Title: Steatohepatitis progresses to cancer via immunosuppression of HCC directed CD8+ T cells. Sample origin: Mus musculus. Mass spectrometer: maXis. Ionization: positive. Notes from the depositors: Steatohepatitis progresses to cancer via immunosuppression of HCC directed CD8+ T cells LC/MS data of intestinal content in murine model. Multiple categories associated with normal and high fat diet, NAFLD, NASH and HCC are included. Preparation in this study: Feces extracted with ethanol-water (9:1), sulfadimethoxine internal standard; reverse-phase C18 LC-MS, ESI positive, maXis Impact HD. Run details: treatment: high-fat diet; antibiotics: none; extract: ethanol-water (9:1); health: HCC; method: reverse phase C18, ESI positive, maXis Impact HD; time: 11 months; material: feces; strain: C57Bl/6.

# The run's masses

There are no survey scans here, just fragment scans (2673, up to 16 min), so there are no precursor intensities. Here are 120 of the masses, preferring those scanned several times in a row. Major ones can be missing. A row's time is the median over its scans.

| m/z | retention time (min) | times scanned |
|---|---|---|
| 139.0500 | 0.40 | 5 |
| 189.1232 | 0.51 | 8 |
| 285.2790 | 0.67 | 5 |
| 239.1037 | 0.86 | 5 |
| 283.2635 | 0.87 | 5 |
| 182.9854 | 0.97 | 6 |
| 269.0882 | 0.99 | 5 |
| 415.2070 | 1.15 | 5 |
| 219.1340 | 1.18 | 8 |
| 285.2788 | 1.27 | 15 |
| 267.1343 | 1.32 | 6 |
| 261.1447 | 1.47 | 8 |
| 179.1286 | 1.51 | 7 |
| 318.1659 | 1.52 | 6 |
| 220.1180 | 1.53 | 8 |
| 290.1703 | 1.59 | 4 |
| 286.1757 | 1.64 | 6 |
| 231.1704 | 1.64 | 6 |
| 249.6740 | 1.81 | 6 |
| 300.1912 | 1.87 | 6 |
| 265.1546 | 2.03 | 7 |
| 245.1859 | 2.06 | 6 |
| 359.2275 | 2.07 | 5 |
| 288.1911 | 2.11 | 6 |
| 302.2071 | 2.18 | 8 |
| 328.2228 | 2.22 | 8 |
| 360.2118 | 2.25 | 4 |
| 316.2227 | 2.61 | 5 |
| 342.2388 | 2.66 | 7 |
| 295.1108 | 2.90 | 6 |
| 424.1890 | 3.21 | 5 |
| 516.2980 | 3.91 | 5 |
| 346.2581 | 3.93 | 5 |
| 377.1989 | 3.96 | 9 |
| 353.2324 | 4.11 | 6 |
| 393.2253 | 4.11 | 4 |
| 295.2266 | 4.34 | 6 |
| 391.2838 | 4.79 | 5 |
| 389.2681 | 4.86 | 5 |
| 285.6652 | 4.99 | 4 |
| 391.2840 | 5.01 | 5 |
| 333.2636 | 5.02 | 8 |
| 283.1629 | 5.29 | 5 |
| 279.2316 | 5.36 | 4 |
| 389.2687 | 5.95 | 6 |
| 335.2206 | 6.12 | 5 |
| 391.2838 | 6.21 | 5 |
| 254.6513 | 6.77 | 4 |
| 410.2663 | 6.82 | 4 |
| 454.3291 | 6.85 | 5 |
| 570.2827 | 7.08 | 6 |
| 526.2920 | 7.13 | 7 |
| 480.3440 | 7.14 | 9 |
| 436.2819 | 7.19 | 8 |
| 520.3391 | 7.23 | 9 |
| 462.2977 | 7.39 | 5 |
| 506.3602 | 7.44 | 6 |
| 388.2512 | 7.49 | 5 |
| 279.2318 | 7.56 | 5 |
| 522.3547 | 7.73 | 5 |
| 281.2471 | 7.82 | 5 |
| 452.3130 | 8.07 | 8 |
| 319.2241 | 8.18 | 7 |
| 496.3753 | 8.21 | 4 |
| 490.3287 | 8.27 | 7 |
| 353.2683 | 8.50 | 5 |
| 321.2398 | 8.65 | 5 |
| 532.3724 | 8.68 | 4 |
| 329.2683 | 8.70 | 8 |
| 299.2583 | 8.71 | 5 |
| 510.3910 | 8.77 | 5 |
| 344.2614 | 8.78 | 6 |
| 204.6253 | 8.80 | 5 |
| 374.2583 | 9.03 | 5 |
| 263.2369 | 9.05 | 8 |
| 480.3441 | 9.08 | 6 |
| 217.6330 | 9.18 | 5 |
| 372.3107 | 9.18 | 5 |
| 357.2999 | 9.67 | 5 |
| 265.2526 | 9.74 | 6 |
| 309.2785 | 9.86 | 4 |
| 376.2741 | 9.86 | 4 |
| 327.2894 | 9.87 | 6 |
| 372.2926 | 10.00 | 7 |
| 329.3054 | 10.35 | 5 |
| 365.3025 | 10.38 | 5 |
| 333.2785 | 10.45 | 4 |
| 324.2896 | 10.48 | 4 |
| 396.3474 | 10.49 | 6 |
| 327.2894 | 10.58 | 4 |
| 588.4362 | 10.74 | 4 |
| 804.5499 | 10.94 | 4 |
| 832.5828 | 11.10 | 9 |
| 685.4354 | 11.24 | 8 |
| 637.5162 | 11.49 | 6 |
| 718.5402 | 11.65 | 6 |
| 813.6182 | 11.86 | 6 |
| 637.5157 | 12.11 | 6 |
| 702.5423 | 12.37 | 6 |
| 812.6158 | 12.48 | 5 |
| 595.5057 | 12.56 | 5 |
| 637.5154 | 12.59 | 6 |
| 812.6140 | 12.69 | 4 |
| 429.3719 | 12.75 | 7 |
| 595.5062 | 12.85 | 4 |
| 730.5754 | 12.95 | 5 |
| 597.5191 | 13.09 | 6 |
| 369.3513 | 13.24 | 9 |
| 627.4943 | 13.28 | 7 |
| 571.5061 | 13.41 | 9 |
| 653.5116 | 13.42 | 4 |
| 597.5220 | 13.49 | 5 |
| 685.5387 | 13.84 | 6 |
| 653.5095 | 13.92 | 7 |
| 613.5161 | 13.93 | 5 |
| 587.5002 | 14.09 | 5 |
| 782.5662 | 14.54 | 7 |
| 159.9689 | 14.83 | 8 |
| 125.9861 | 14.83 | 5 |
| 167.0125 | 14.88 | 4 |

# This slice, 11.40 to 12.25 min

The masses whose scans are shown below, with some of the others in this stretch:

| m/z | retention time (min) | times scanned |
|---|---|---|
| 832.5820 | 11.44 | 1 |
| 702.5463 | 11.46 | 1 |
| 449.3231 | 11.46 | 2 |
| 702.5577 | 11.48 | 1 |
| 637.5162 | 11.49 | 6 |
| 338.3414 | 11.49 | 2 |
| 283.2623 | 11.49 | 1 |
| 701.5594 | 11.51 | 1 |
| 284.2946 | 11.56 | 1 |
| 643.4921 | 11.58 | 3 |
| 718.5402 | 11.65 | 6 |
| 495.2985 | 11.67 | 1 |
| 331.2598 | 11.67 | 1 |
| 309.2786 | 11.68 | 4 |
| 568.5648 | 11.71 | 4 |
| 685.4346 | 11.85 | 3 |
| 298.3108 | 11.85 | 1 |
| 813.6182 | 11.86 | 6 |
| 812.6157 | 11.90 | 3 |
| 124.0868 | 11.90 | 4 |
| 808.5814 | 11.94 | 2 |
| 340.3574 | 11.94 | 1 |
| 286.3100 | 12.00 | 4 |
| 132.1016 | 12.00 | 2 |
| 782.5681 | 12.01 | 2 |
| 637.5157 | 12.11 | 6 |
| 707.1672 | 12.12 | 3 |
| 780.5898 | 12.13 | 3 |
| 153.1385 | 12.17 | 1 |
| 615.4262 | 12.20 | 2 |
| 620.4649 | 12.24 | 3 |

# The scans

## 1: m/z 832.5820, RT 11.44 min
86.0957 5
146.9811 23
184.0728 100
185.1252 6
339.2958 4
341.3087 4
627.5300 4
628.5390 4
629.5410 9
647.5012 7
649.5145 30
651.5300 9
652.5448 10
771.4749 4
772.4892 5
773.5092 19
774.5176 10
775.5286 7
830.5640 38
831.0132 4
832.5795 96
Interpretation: Ion formula probably C46H84NNaO8P+. This scan alone may not settle the call.
Annotated peaks:
86.0957 C5H12N+
146.9811 C2H5NaO4P+
627.5300 C39H72NaO4+
628.5390 C35H76NNaO4P+
773.5092 C43H75NaO8P+ loss of C3H9N
774.5176 C43H76NaO8P+•
832.5795 precursor

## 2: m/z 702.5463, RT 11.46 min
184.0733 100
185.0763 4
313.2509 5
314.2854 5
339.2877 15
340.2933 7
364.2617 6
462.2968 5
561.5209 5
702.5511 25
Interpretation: Composition C39H77NO7P+; not identified further. Likely class: Glycerophospholipids.
Annotated peaks:
184.0733 C5H15NO4P+
313.2509 C22H33O+
339.2877 C21H39O3+
462.2968 C23H45NO6P+

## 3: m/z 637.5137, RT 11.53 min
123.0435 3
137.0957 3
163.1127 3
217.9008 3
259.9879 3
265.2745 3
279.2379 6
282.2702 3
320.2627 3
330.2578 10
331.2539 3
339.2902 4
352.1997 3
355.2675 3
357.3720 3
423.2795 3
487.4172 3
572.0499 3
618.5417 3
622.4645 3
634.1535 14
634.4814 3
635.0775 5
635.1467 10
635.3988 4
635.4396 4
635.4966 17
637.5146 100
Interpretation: By mass alone: 137.0957 C9H13O+. Formula: undetermined. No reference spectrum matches.

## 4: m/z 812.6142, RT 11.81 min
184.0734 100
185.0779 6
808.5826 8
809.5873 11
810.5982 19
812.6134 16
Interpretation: Tentatively the lipid PC 38:3 (C46H86NO8P, [M+H]+). The call may need more than this one scan.
Annotated peaks:
184.0734 C5H15NO4P+
812.6134 precursor

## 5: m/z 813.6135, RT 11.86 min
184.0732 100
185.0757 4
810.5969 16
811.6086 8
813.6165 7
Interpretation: Ion formula probably C45H86N2O8P+. Another ion of the same compound would help confirm this.
Annotated peaks:
184.0732 C5H15NO4P+
813.6165 precursor

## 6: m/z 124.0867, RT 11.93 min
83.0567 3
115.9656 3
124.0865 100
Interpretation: Ion formula probably C6H10N3+. This scan alone may not settle the call.

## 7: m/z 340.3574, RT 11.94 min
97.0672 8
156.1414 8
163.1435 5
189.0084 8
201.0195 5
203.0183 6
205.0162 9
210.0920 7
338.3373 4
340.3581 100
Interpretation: Ion formula probably C22H46NO+. This scan alone may not settle the call.

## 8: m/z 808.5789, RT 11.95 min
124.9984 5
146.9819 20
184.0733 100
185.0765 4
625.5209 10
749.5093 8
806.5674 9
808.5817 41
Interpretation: Probably PC 38:6, C46H80NO8P, as [M+H]+. The selected precursor is its M+2 isotope peak.

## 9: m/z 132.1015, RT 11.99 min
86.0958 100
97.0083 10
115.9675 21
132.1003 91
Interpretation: [M+H]+ of C6H13NO2; a weak lead is Leucine, CC(C)CC(N)C(=O)O or something close to it.
Annotated peaks:
86.0958 C5H12N+ loss of CH2O2
132.1003 precursor

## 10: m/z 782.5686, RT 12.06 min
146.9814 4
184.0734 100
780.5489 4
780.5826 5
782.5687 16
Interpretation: Ion formula probably C44H81NO8P+. Likely class: Glycerophospholipids.
Annotated peaks:
184.0734 C5H15NO4P+
782.5687 precursor

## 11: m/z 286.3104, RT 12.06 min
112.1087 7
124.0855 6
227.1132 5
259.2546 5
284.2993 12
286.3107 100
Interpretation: Composition C18H40NO+; not identified further. This scan alone may not settle the call.

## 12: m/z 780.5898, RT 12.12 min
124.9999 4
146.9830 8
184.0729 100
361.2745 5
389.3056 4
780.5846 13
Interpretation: Ion formula probably C45H83NO7P+.
Annotated peaks:
124.9999 C2H6O4P+
184.0729 C5H15NO4P+
361.2745 C23H37O3+
389.3056 C25H41O3+
780.5846 precursor

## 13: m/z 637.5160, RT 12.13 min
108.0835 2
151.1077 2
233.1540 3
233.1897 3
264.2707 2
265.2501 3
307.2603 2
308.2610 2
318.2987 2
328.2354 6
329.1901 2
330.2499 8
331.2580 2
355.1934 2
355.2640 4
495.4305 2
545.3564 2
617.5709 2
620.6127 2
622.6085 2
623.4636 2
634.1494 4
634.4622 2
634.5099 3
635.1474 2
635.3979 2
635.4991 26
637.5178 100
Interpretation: By mass alone: 151.1077 C5H15N2O3+. Formula: undetermined. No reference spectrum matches.

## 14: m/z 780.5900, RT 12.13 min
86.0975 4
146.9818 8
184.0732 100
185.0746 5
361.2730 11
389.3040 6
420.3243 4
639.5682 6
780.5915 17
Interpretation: Composition C45H83NO7P+; not identified further. Likely class: Glycerophospholipids. This scan alone may not settle the call.
Annotated peaks:
184.0732 C5H15NO4P+
361.2730 C23H37O3+
389.3040 C25H41O3+
639.5682 C43H75O3+
780.5915 precursor

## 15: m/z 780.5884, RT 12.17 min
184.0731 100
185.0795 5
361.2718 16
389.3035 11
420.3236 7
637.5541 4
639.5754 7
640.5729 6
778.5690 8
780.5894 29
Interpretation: Composition C45H83NO7P+; not identified further. Likely class: Glycerophospholipids. This scan alone may not settle the call.
Annotated peaks:
184.0731 C5H15NO4P+
361.2718 C23H37O3+
389.3035 C25H41O3+
420.3236 C22H47NO4P+
780.5894 precursor

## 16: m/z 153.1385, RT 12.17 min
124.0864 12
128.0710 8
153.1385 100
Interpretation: Composition C9H17N2+; not identified further. This scan alone may not settle the call.

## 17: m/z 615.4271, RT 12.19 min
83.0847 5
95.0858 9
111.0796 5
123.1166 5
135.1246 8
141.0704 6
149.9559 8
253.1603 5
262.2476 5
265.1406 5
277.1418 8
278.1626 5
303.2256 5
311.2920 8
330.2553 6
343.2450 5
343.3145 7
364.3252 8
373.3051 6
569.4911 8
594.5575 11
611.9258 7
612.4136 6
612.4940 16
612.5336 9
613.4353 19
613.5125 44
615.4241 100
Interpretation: By mass alone: 123.1166 C9H15+, 95.0858 C7H11+, 83.0847 C6H11+. Formula: undetermined. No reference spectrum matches.

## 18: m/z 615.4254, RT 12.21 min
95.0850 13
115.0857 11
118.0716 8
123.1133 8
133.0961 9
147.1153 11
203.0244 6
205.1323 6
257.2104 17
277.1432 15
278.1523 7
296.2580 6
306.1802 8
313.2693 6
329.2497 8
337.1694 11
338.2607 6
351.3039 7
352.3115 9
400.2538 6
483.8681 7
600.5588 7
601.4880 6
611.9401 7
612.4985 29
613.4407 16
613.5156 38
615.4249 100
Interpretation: Ion formula probably C37H59O7+.

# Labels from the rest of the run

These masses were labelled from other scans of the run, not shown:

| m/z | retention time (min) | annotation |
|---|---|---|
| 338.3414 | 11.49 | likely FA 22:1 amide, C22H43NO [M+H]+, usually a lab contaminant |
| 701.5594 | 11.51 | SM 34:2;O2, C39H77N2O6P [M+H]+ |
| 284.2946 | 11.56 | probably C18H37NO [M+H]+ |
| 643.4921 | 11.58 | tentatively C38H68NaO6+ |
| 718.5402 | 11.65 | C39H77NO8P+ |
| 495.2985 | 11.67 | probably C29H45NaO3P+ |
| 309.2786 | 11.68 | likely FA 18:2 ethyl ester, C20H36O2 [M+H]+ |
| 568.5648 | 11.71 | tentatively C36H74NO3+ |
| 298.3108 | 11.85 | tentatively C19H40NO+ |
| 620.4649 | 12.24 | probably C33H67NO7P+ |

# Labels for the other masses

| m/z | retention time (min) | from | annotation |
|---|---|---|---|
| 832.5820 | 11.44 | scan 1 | tentatively C46H84NNaO8P+ |
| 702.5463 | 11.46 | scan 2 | C39H77NO7P+ |
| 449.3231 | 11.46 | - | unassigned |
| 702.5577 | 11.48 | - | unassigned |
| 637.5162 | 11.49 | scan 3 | unassigned |
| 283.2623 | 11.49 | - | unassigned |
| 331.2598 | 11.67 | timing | probably [M+Na]+ of the molecule that gives 309.2786 (likely FA 18:2 ethyl ester) |
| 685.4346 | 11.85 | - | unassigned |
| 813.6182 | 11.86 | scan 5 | tentatively C45H86N2O8P+ |
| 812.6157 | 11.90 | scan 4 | tentatively PC 38:3, C46H86NO8P [M+H]+ |
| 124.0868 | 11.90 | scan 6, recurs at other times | tentatively C6H10N3+ (perhaps background, or a peak's tail) |
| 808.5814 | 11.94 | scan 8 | perhaps an isotope peak of C46H81NO8P+ |
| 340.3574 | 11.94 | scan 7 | tentatively C22H46NO+ |
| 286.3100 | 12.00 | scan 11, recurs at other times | probably C18H40NO+ (perhaps background, or a peak's tail) |
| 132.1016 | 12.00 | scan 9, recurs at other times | tentatively Leucine or an isomer, C6H13NO2 [M+H]+ (perhaps background, or a peak's tail) |
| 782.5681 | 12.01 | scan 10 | tentatively C44H81NO8P+ |
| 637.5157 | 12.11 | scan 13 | unassigned |
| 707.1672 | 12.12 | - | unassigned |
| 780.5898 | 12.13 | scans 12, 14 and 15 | tentatively C45H83NO7P+ |
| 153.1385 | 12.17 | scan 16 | probably C9H17N2+ |
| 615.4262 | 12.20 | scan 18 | tentatively C37H59O7+ |

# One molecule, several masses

- At 11.68 min, 2 masses probably come from one molecule, likely FA 18:2 ethyl ester (C20H36O2): 309.2786 [M+H]+ and 331.2598 [M+Na]+.